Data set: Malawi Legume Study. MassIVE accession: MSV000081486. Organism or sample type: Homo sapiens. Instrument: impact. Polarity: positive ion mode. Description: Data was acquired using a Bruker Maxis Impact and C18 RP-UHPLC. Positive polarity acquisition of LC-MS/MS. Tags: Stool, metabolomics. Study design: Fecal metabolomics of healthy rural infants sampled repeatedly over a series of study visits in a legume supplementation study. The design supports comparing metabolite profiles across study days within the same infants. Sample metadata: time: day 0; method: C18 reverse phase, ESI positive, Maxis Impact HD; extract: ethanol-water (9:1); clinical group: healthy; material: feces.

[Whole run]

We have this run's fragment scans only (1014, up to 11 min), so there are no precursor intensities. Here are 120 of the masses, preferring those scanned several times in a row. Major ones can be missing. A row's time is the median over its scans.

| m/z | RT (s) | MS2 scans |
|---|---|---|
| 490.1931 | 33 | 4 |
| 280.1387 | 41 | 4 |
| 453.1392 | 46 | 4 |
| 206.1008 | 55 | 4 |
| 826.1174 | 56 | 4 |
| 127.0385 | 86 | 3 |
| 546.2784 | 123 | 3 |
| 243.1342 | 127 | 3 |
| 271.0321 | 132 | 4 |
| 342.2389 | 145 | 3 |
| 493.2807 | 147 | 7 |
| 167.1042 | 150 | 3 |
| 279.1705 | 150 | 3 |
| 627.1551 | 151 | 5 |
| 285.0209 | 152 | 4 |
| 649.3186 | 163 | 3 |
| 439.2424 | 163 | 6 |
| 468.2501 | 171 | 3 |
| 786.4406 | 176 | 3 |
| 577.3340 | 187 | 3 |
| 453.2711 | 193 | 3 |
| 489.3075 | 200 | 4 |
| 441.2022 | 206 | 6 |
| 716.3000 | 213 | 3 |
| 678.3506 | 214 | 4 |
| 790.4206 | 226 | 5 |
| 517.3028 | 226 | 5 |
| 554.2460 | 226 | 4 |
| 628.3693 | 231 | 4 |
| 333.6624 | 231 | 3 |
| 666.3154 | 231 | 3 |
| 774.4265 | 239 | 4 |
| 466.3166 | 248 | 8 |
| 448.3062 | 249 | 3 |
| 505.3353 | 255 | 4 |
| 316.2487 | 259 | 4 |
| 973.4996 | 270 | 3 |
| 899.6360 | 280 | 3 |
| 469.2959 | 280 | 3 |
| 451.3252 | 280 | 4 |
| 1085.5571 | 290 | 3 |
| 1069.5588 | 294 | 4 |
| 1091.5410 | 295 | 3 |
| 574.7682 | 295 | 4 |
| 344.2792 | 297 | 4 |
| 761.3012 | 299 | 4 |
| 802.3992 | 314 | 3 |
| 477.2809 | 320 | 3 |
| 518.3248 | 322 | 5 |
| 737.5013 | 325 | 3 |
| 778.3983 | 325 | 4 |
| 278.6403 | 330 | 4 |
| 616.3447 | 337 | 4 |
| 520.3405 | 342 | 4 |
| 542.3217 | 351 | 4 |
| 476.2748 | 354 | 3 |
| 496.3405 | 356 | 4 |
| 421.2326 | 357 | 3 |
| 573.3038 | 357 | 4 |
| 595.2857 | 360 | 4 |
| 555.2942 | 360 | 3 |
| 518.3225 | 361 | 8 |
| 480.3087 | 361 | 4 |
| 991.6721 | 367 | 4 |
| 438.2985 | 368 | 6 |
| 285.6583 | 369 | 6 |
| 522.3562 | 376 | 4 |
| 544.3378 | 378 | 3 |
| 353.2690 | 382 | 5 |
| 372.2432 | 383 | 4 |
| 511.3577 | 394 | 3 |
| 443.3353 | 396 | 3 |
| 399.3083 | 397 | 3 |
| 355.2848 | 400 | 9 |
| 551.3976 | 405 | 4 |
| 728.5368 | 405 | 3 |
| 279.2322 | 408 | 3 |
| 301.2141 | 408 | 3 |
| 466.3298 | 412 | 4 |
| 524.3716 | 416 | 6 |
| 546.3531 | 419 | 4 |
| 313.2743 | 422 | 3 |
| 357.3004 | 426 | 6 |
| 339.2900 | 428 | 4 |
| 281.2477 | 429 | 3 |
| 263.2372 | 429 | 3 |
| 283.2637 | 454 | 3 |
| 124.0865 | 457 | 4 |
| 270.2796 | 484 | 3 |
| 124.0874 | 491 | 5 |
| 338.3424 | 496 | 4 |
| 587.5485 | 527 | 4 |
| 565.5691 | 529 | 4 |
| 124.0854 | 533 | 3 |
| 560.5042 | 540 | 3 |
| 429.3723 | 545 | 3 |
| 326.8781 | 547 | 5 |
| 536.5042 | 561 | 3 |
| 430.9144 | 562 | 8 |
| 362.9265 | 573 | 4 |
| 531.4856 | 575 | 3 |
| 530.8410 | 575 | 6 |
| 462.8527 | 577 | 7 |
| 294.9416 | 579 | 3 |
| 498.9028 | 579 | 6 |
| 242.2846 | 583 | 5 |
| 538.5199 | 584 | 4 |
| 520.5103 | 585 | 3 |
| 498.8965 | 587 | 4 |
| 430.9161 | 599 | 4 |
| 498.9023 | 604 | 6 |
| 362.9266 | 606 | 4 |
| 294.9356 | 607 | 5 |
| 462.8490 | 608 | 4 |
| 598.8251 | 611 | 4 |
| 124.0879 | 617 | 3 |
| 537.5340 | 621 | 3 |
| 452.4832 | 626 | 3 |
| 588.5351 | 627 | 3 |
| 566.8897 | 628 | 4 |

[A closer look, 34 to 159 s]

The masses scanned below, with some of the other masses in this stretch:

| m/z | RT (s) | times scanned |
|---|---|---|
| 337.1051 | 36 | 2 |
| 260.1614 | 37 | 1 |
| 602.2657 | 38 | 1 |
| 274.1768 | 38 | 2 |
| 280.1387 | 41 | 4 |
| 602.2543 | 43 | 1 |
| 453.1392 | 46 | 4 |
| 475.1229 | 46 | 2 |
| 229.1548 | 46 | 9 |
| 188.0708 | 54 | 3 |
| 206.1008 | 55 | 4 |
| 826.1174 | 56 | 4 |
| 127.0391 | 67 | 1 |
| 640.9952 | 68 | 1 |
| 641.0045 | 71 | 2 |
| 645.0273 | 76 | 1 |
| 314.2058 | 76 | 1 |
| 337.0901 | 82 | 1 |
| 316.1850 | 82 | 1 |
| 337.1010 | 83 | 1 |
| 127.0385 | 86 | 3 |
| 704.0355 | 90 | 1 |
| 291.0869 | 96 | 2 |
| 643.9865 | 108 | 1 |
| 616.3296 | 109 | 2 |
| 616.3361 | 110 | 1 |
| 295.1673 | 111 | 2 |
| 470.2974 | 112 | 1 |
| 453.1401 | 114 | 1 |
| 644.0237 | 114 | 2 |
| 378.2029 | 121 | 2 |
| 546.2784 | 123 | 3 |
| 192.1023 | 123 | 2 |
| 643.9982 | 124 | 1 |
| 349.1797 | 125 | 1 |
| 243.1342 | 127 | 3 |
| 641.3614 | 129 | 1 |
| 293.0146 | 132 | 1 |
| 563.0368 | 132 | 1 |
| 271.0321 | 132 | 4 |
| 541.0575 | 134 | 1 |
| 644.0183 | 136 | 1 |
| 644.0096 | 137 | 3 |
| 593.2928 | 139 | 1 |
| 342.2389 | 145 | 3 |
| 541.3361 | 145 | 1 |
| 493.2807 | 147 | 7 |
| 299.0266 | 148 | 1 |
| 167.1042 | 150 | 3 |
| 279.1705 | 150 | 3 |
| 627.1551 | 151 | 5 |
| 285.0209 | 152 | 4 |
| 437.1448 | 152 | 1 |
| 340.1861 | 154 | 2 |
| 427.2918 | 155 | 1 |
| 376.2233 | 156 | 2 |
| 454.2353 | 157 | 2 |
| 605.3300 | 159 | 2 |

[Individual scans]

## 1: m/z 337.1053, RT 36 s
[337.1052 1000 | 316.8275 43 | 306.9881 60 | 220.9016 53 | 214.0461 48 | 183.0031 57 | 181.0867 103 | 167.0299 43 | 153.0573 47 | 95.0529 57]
Best ion formula, uncertain: C18H18NaO5+. This ion alone may not settle the call.

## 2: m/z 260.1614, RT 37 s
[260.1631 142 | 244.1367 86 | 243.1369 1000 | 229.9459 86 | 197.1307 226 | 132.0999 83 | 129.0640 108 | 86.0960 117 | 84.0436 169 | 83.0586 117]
The ion is C11H22N3O4+. A better scan would help confirm this.

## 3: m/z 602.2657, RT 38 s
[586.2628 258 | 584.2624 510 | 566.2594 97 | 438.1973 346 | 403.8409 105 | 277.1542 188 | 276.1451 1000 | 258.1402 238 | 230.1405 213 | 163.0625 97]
C24H44NO16+; most likely C24H43NO16 as [M+H]+. No structure assigned. A better scan would help confirm this. (p = 0.91).
Peak formulas, by exact mass: m/z 438.1973 C18H32NO11+ | m/z 276.1451 C12H22NO6+ | m/z 258.1402 C20H18+•

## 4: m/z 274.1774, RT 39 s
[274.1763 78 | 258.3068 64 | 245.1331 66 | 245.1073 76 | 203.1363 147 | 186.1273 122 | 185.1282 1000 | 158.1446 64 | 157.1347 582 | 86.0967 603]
C12H24N3O4+; most likely C12H23N3O4 as [M+H]+. No structure assigned. A better scan would help confirm this. (p = 0.83).
Peak formulas, by exact mass: m/z 274.1763 C12H24N3O4+ precursor | m/z 185.1282 C9H17N2O2+ loss of C3H7NO2 | m/z 86.0967 C5H12N+
Ranked candidates for C12H23N3O4 [M+H]+: Ala-Leu-Ala, CC(C)CC(NC(=O)C(C)N)C(=O)NC(C)C(=O)O (18%) | Ala-Ile-Ala, CCC(C)C(NC(=O)C(C)N)C(=O)NC(C)C(=O)O (5%) | none of these (77%)

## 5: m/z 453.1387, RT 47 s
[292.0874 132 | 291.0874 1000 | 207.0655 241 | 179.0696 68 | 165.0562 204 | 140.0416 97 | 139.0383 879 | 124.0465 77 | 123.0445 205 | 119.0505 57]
C21H25O11+; most likely C21H24O11 as [M+H]+. No structure assigned. (p = 0.94).
Peak formulas, by exact mass: m/z 291.0874 C15H15O6+ | m/z 207.0655 C11H11O4+ | m/z 179.0696 C10H11O3+ | m/z 139.0383 C7H7O3+ | m/z 123.0445 C7H7O2+
Ranked candidates for C21H24O11 [M+H]+: Catechin 7-O-glucopyranoside, OCC1OC(Oc2cc(O)c3c(c2)OC(c2ccc(O)c(O)c2)C(O)C3)C(O)C(O)C1O (50%) | Catechin-5-O-glucoside, OCC1OC(Oc2cc(O)cc3c2CC(O)C(c2ccc(O)c(O)c2)O3)C(O)C(O)C1O (17%) | Catechin 4'-O-glucopyranoside, OCC1OC(Oc2ccc(C3Oc4cc(O)cc(O)c4CC3O)cc2O)C(O)C(O)C1O (7%) | Catechin 3'-glucoside, OCC1OC(Oc2cc(C3Oc4cc(O)cc(O)c4CC3O)ccc2O)C(O)C(O)C1O (5%) | none of these (21%)

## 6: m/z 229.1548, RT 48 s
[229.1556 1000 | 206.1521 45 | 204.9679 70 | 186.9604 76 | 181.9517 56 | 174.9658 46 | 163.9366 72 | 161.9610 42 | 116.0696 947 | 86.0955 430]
The ion is C11H21N2O3+. A better scan would help confirm this.

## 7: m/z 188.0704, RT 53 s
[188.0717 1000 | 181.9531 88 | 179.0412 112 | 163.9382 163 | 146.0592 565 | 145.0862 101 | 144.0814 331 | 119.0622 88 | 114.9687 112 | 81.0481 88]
Best ion formula, uncertain: C11H10NO2+.

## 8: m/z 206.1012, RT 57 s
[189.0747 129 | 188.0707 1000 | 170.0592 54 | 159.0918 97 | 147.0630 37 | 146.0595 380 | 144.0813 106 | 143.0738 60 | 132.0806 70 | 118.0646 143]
Low-mass fragments fit 144.0813 C10H10N+, 132.0806 C9H10N+, 118.0646 C8H8N+. Formula: undetermined. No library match.

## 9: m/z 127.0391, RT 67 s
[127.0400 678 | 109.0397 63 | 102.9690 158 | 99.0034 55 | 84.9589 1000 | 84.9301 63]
Best ion formula, uncertain: C6H7O3+. Much of the strong signal is not assigned to this ion.

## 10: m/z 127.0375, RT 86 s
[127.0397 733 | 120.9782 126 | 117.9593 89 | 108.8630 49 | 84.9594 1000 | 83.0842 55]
Likely inorganic or metal-containing ion. A better scan would help confirm this. (p = 0.70)

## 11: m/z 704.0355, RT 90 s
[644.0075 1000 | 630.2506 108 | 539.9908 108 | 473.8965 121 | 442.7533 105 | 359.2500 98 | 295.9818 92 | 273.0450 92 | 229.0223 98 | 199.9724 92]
Formula candidates: C18H21F3N3O21S+, score 1.00. If right, neutral C18H20F3N3O21S, [M+H]+. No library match.

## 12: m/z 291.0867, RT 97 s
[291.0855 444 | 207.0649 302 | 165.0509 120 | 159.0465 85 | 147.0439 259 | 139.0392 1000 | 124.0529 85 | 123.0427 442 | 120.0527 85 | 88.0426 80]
[M+H]+ of C15H14O6; best candidate, uncertain: epicatechin, Oc1cc(O)c2c(c1)OC(c1ccc(O)c(O)c1)C(O)C2. (p = 0.58).
Peak formulas, by exact mass: m/z 291.0855 C15H15O6+ precursor | m/z 207.0649 C11H11O4+ loss of C4H4O2 | m/z 147.0439 C9H7O2+ | m/z 139.0392 C7H7O3+
Ranked candidates for C15H14O6 [M+H]+: epicatechin, Oc1cc(O)c2c(c1)OC(c1ccc(O)c(O)c1)C(O)C2 (58%) | 2-(2,3-dihydroxyphenyl)-3,4-dihydro-2H-chromene-3,5,7-triol, Oc1cc(O)c2c(c1)OC(c1cccc(O)c1O)C(O)C2 (8%) | O=C1C=CC(C2Oc3cc(O)cc(O)c3CC2O)CC1=O (5%) | none of these (29%)

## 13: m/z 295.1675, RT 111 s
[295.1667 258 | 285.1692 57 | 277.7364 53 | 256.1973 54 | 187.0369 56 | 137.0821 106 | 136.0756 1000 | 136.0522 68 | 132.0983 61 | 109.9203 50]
Low-mass fragments fit 137.0821 C6H9N4+. Formula: undetermined. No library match.

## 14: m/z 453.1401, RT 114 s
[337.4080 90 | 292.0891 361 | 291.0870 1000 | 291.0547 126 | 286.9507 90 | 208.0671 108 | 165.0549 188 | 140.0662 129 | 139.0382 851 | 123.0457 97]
C21H25O11+; most likely C21H24O11 as [M+H]+. No structure assigned. (p = 0.84). Likely class: Flavonoids.
Peak formulas, by exact mass: m/z 291.0870 C15H15O6+ | m/z 165.0549 C9H9O3+ | m/z 139.0382 C7H7O3+
Ranked candidates for C21H24O11 [M+H]+: Catechin-5-O-glucoside, OCC1OC(Oc2cc(O)cc3c2CC(O)C(c2ccc(O)c(O)c2)O3)C(O)C(O)C1O (16%) | Catechin 7-O-glucopyranoside, OCC1OC(Oc2cc(O)c3c(c2)OC(c2ccc(O)c(O)c2)C(O)C3)C(O)C(O)C1O (13%) | Catechin 3-O-glucose, OCC1OC(OC2Cc3c(O)cc(O)cc3OC2c2ccc(O)c(O)c2)C(O)C(O)C1O (12%) | Catechin 4'-O-glucopyranoside, OCC1OC(Oc2ccc(C3Oc4cc(O)cc(O)c4CC3O)cc2O)C(O)C(O)C1O (4%) | Catechin 3'-glucoside, OCC1OC(Oc2cc(C3Oc4cc(O)cc(O)c4CC3O)ccc2O)C(O)C(O)C1O (3%) | none of these (52%)

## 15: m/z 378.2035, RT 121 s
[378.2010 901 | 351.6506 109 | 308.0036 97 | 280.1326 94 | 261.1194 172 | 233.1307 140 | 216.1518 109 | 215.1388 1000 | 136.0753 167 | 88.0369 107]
C19H28N3O5+; most likely C19H27N3O5 as [M+H]+. No structure assigned. A better scan would help confirm this. (p = 0.83).
Peak formulas, by exact mass: m/z 378.2010 C19H28N3O5+ precursor | m/z 280.1326 C18H18NO2+ | m/z 216.1518 C15H20O+• | m/z 215.1388 C10H19N2O3+ | m/z 136.0753 C8H10NO+
Ranked candidates for C19H27N3O5 [M+H]+: Tyr-Pro-Val, CC(C)C(NC(=O)C1CCCN1C(=O)C(N)Cc1ccc(O)cc1)C(=O)O (33%) | none of these (67%)

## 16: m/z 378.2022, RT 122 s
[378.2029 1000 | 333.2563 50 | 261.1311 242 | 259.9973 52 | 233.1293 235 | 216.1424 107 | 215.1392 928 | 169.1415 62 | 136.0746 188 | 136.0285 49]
Tentatively Tyr-Pro-Val, CC(C)C(NC(=O)C1CCCN1C(=O)C(N)Cc1ccc(O)cc1)C(=O)O or a related isomer (C19H27N3O5, [M+H]+). (p = 0.50).
Peak formulas, by exact mass: m/z 378.2029 C19H28N3O5+ precursor | m/z 233.1293 C13H17N2O2+ | m/z 215.1392 C10H19N2O3+
Ranked candidates for C19H27N3O5 [M+H]+: Tyr-Pro-Val, CC(C)C(NC(=O)C1CCCN1C(=O)C(N)Cc1ccc(O)cc1)C(=O)O (40%) | none of these (60%)

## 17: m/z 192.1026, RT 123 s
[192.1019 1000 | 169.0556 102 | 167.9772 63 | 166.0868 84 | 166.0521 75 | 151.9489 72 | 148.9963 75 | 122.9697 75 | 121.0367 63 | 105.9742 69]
The ion is C11H14NO2+. A better scan would help confirm this.

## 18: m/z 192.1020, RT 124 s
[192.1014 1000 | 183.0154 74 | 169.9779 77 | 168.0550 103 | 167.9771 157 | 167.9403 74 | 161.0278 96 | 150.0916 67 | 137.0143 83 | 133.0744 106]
The ion is C11H14NO2+. A better scan would help confirm this.

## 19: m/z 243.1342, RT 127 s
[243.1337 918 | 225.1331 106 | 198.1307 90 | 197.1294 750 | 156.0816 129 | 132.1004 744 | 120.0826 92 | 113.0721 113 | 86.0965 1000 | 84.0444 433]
C11H19N2O4+; most likely C11H18N2O4 as [M+H]+. No structure assigned. A better scan would help confirm this. (p = 0.73).
Peak formulas, by exact mass: m/z 243.1337 C11H19N2O4+ precursor | m/z 197.1294 C10H17N2O2+ loss of CH2O2 | m/z 86.0965 C5H12N+ | m/z 84.0444 C4H6NO+

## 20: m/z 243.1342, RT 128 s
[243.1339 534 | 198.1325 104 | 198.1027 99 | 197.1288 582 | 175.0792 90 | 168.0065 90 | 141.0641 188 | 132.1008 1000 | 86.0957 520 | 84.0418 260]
Best ion formula, uncertain: C11H19N2O4+. This spectrum alone may not be enough to confirm it.

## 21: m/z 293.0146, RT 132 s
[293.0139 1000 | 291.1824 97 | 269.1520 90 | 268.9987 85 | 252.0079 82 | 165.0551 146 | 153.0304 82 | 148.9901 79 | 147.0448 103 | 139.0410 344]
Best ion formula, uncertain: C9H10N4NaO2S2+. A better scan would help confirm this.

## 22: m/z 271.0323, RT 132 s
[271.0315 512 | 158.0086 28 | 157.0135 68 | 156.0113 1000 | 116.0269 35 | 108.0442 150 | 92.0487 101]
Level 2: sulfamethizole | C9H10N4O2S2 | [M+H]+ | Cc1nnc(NS(=O)(=O)c2ccc(N)cc2)s1.
Peak formulas, by exact mass: m/z 271.0315 C9H11N4O2S2+ precursor | m/z 158.0086 C6H8NS2+ | m/z 156.0113 C6H6NO2S+ from *S(=O)(=O)c1ccc(N)cc1 | m/z 116.0269 C3H6N3S+ | m/z 108.0442 C6H6NO+ | m/z 92.0487 C6H6N+ from *c1ccc(N)cc1

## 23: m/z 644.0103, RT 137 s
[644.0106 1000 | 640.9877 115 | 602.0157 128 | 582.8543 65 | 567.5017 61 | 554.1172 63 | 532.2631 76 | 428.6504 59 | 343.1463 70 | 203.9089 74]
Best ion formula, uncertain: C21H20BrN9NaO5S2+.

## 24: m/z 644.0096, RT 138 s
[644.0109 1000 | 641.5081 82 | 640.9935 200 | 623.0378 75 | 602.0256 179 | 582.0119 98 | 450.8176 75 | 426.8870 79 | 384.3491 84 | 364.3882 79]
Formula: undetermined. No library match.

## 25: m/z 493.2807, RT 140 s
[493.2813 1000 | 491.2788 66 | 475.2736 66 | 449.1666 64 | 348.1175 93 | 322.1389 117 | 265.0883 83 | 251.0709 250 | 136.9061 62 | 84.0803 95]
The ion is C28H37N4O4+. A better scan would help confirm this.

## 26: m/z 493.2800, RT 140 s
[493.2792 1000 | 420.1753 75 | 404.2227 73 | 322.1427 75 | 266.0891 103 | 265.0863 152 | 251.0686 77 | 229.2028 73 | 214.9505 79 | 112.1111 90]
Best ion formula, uncertain: C28H37N4O4+. A better scan would help confirm this.

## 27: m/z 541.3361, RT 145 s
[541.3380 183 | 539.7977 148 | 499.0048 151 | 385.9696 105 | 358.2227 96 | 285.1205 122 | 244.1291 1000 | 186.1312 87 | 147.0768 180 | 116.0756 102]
Low-mass fragments fit 147.0768 C5H11N2O3+. Formula: undetermined. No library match.

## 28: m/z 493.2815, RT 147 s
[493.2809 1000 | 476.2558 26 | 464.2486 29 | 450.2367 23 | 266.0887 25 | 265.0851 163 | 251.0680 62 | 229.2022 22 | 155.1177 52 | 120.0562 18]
C28H37N4O4+; most likely C28H36N4O4 as [M+H]+. No structure assigned. (p = 0.87).
Peak formulas, by exact mass: m/z 493.2809 C28H37N4O4+ precursor | m/z 476.2558 C28H34N3O4+ loss of NH3 | m/z 251.0680 C14H9N3O2+• | m/z 229.2022 C11H25N4O+ | m/z 155.1177 C8H15N2O+ | m/z 120.0562 C6H6N3+
Ranked candidates for C28H36N4O4 [M+H]+: O=C1C2c3cc(ccc3OC2c2ccc(O)cc2)C2CC(O)=NCCCN1CCCCNCCCN2 (27%) | O=C1CC2NCCCNCCCCN(CCCN1)C(=O)C=Cc1ccc(O)c(c1)Oc1ccc2cc1 (15%) | O=C1CC2NCCCNCCCCN(CCCN1)C(=O)C1c3c(cccc32)OC1c1ccc(O)cc1 (14%) | none of these (44%)

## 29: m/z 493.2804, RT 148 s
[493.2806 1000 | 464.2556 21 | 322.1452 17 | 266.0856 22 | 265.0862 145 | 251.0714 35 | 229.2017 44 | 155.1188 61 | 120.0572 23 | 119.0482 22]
C28H37N4O4+; most likely C28H36N4O4 as [M+H]+. No structure assigned. (p = 0.90).
Peak formulas, by exact mass: m/z 493.2806 C28H37N4O4+ precursor | m/z 464.2556 C27H34N3O4+ loss of CH3N | m/z 322.1452 C20H20NO3+ | m/z 265.0862 C17H13O3+ | m/z 251.0714 C16H11O3+ | m/z 229.2017 C11H25N4O+ | m/z 155.1188 C8H15N2O+ | m/z 120.0572 C8H8O+•
Ranked candidates for C28H36N4O4 [M+H]+: O=C1C2c3cc(ccc3OC2c2ccc(O)cc2)C2CC(O)=NCCCN1CCCCNCCCN2 (27%) | O=C1CC2NCCCNCCCCN(CCCN1)C(=O)C=Cc1ccc(O)c(c1)Oc1ccc2cc1 (15%) | O=C1CC2NCCCNCCCCN(CCCN1)C(=O)C1c3c(cccc32)OC1c1ccc(O)cc1 (14%) | none of these (44%)

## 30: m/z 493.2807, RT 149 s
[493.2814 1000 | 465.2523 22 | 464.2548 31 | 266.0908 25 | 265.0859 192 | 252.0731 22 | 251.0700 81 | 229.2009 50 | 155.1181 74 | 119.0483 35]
C28H37N4O4+; most likely C28H36N4O4 as [M+H]+. No structure assigned. (p = 0.92).
Peak formulas, by exact mass: m/z 493.2814 C28H37N4O4+ precursor | m/z 464.2548 C27H34N3O4+ loss of CH3N | m/z 265.0859 C17H13O3+ | m/z 251.0700 C16H11O3+ | m/z 155.1181 C8H15N2O+ | m/z 119.0483 C8H7O+
Ranked candidates for C28H36N4O4 [M+H]+: O=C1C2c3cc(ccc3OC2c2ccc(O)cc2)C2CC(O)=NCCCN1CCCCNCCCN2 (27%) | O=C1CC2NCCCNCCCCN(CCCN1)C(=O)C=Cc1ccc(O)c(c1)Oc1ccc2cc1 (15%) | O=C1CC2NCCCNCCCCN(CCCN1)C(=O)C1c3c(cccc32)OC1c1ccc(O)cc1 (14%) | none of these (44%)

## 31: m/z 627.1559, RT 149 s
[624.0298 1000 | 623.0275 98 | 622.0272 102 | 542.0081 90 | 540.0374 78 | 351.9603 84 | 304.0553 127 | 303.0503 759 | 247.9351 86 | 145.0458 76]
C27H31O17+; most likely C27H30O17 as [M+H]+. No structure assigned. Much of the strong signal is not assigned to this ion.

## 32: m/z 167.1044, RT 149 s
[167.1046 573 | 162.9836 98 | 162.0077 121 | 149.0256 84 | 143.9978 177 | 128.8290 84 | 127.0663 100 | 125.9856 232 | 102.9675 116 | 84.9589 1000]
Likely inorganic or metal-containing ion. A better scan would help confirm this. (p = 0.78)

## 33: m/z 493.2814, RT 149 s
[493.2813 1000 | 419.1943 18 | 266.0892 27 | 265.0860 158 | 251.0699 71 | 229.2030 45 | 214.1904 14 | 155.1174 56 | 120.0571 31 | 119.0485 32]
Tentatively O=C1C2c3cc(ccc3OC2c2ccc(O)cc2)C2CC(O)=NCCCN1CCCCNCCCN2 or a related isomer (C28H36N4O4, [M+H]+). (p = 0.51).
Peak formulas, by exact mass: m/z 493.2813 C28H37N4O4+ precursor | m/z 265.0860 C17H13O3+ | m/z 251.0699 C16H11O3+ | m/z 229.2030 C11H25N4O+ | m/z 155.1174 C8H15N2O+ | m/z 120.0571 C8H8O+• | m/z 119.0485 C8H7O+
Ranked candidates for C28H36N4O4 [M+H]+: O=C1C2c3cc(ccc3OC2c2ccc(O)cc2)C2CC(O)=NCCCN1CCCCNCCCN2 (35%) | O=C1CC2NCCCNCCCCN(CCCN1)C(=O)C=Cc1ccc(O)c(c1)Oc1ccc2cc1 (12%) | O=C1CC2NCCCNCCCCN(CCCN1)C(=O)C1c3c(cccc32)OC1c1ccc(O)cc1 (11%) | O=C1CC2NCCCCNCCCN(CCCN1)C(=O)C1c3cc2ccc3OC1c1ccc(O)cc1 (6%) | none of these (36%)

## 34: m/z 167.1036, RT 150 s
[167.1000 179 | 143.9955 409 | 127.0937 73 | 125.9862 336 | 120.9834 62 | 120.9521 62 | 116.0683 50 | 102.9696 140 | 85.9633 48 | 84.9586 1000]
Likely inorganic or metal-containing ion. A better scan would help confirm this. (p = 0.64)

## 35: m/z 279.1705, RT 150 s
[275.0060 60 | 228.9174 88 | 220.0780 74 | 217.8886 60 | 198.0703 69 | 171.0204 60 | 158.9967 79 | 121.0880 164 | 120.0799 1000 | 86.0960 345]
C15H23N2O3+; most likely C15H22N2O3 as [M+H]+. No structure assigned. A better scan would help confirm this. (p = 0.85).
Peak formulas, by exact mass: m/z 121.0880 C8H11N+• | m/z 120.0799 C8H10N+ | m/z 86.0960 C5H12N+
Ranked candidates for C15H22N2O3 [M+H]+: H-Phe-Leu-OH, CC(C)CC(NC(=O)C(N)Cc1ccccc1)C(=O)O (12%) | Phenylalanylisoleucine, CCC(C)C(NC(=O)C(N)Cc1ccccc1)C(=O)O (6%) | none of these (82%)

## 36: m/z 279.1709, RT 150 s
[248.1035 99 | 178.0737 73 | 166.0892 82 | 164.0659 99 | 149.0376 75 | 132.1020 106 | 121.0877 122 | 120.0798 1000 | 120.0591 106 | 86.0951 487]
C15H23N2O3+; most likely C15H22N2O3 as [M+H]+. No structure assigned. (p = 0.80). Likely class: Carboxylic acids and derivatives.
Peak formulas, by exact mass: m/z 132.1020 C6H14NO2+ | m/z 120.0798 C8H10N+

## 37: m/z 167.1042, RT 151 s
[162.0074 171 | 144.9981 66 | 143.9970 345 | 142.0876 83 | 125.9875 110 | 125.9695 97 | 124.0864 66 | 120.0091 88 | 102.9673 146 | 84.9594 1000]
Likely inorganic or metal-containing ion. A better scan would help confirm this. (p = 0.77)

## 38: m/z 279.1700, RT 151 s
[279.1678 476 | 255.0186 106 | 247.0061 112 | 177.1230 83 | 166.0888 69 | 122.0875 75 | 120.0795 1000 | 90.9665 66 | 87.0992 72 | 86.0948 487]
The ion is C15H23N2O3+. A better scan would help confirm this.

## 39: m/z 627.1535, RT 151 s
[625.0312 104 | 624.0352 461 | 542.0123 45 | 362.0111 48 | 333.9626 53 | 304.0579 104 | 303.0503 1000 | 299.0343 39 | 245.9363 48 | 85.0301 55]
The ion is C27H31O17+. (p = 0.99).
Peak formulas, by exact mass: m/z 304.0579 C15H12O7+• | m/z 303.0503 C15H11O7+
Ranked candidates: Delphinidin 3,5-diglucoside, OCC1OC(Oc2cc3c(OC4OC(CO)C(O)C(O)C4O)cc(O)cc3[o+]c2-c2cc(O)c(O)c(O)c2)C(O)C(O)C1O as [M]+ (17%) | q-Gal-glu, O=c1c(OC2OC(CO)C(O)C(O)C2O)c(-c2ccc(O)c(O)c2)oc2cc(OC3OC(CO)C(O)C(O)C3O)cc(O)c12 as [M+H]+ (8%) | none of these (75%)

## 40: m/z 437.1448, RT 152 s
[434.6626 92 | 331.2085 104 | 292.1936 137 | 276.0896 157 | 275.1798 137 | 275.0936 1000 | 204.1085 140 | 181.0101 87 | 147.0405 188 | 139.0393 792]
Low-mass fragments fit 139.0393 C7H7O3+. Formula: undetermined. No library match.

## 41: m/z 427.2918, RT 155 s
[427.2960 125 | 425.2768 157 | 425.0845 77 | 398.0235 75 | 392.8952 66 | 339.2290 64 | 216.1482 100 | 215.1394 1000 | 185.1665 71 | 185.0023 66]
Best ion formula, uncertain: C21H39N4O5+. (p = 0.57).
Peak formulas, by exact mass: m/z 427.2960 C21H39N4O5+ precursor | m/z 339.2290 C18H31N2O4+ loss of C3H8N2O | m/z 215.1394 C10H19N2O3+
Ranked candidates for C21H38N4O5 [M+H]+: CC(C)CC(NC(=O)C(N)C(C)C)C(=O)N1CCCC1C(=O)NC(C(=O)O)C(C)C (20%) | CCC(C)C(N)C(=O)NC(C(=O)N1CCCC1C(=O)NC(C(=O)O)C(C)C)C(C)C (in silico) (3%) | none of these (77%)

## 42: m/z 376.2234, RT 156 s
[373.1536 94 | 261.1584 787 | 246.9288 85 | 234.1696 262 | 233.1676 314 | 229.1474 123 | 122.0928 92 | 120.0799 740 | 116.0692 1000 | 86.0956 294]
C20H30N3O4+; most likely C20H29N3O4 as [M+H]+. No structure assigned.

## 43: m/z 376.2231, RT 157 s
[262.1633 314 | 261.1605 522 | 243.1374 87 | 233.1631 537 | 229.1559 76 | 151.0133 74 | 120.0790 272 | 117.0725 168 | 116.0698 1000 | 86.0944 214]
C20H30N3O4+; most likely C20H29N3O4 as [M+H]+. No structure assigned. A better scan would help confirm this. (p = 0.75).
Peak formulas, by exact mass: m/z 261.1605 C15H21N2O2+ | m/z 243.1374 C16H19O2+ | m/z 116.0698 C5H10NO2+
Ranked candidates for C20H29N3O4 [M+H]+: Leu-Phe-Pro, CC(C)CC(N)C(=O)NC(Cc1ccccc1)C(=O)N1CCCC1C(=O)O (21%) | Ile-Phe-Pro, CCC(C)C(N)C(=O)NC(Cc1ccccc1)C(=O)N1CCCC1C(=O)O (15%) | Phe-Leu-Pro, CC(C)CC(NC(=O)C(N)Cc1ccccc1)C(=O)N1CCCC1C(=O)O (14%) | Phe-Ile-Pro, CCC(C)C(NC(=O)C(N)Cc1ccccc1)C(=O)N1CCCC1C(=O)O (11%) | none of these (39%)

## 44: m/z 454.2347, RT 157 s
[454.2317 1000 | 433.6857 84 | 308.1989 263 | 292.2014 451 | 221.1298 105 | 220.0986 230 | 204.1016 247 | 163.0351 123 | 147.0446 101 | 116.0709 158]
C25H32N3O5+; most likely C25H31N3O5 as [M+H]+. No structure assigned. (p = 0.81).
Peak formulas, by exact mass: m/z 454.2317 C25H32N3O5+ precursor | m/z 308.1989 C18H28O4+• | m/z 292.2014 C16H26N3O2+ | m/z 204.1016 C12H14NO2+ | m/z 163.0351 C4H7N2O5+ | m/z 147.0446 C9H7O2+ | m/z 116.0709 C5H10NO2+

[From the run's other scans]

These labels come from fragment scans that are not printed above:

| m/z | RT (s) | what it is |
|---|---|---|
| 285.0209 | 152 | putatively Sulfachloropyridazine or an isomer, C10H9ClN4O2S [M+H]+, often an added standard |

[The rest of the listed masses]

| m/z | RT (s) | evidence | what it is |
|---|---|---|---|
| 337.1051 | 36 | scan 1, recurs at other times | tentatively C18H18NaO5+ (perhaps background, or a peak's tail) |
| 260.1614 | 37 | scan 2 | probably C11H22N3O4+ |
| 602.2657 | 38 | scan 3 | probably C24H43NO16 [M+H]+ |
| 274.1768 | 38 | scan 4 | probably C12H23N3O4 [M+H]+ |
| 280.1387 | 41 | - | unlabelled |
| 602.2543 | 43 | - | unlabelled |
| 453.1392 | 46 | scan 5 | probably C21H24O11 [M+H]+ |
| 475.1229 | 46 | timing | probably [M+Na]+ of the molecule that gives 453.1392 (C21H24O11) |
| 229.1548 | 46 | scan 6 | probably C11H21N2O3+ |
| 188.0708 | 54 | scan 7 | tentatively C11H10NO2+ |
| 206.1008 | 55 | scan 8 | unlabelled |
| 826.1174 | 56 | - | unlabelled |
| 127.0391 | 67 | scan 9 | tentatively C6H7O3+ (the spectrum may be mixed) |
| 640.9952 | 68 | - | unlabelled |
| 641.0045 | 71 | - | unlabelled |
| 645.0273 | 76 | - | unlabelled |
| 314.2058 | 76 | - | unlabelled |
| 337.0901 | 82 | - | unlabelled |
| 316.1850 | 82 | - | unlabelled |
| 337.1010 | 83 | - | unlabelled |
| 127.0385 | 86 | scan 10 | probably an inorganic or metal-containing ion |
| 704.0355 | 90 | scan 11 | unlabelled |
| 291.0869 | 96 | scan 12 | tentatively epicatechin, C15H14O6 [M+H]+ |
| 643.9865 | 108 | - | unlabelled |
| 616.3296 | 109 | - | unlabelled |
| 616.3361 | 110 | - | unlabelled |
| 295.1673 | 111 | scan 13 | unlabelled |
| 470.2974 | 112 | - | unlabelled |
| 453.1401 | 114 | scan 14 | probably C21H24O11 [M+H]+ |
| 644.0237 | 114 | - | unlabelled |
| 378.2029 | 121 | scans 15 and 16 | tentatively Tyr-Pro-Val or an isomer, C19H27N3O5 [M+H]+ |
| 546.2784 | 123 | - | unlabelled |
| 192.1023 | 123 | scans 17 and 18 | probably C11H14NO2+ |
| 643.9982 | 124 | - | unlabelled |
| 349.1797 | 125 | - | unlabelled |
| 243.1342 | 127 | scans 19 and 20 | probably C11H18N2O4 [M+H]+ |
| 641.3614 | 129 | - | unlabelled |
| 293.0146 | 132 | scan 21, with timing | probably [M+Na]+ of the molecule that gives 271.0321 (putatively sulfamethizole), often an added standard |
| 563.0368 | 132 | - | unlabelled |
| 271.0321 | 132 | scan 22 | putatively sulfamethizole, C9H10N4O2S2 [M+H]+, often an added standard |
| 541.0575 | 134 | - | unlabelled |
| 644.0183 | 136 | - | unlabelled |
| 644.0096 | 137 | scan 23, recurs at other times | tentatively C21H20BrN9NaO5S2+ (perhaps background, or a peak's tail) |
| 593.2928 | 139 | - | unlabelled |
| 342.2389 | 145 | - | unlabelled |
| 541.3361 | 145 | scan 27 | unlabelled |
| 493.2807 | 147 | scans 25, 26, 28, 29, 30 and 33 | tentatively O=C1C2c3cc(ccc3OC2c2ccc(O)cc2)C2CC(O)=NCCCN1CCCCNCCCN2 or an isomer, C28H36N4O4 [M+H]+ |
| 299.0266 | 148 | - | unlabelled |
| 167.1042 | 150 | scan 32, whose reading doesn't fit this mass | unlabelled |
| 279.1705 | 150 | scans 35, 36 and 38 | probably C15H22N2O3 [M+H]+ |
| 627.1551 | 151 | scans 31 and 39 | probably C27H30O17 [M+H]+ (the spectrum may be mixed) |
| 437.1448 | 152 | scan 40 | unlabelled |
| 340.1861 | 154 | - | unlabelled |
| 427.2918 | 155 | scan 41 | tentatively C21H39N4O5+ |
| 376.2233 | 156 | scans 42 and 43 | probably C20H29N3O4 [M+H]+ |
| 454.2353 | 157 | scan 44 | probably C25H31N3O5 [M+H]+ |
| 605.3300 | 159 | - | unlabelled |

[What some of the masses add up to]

- At 46 s, 2 masses probably come from one molecule, C21H24O11: 453.1392 [M+H]+ and 475.1229 [M+Na]+.
- At 132 s, 2 masses probably come from one molecule, putatively sulfamethizole (C9H10N4O2S2), often an added standard: 271.0321 [M+H]+ and 293.0146 [M+Na]+.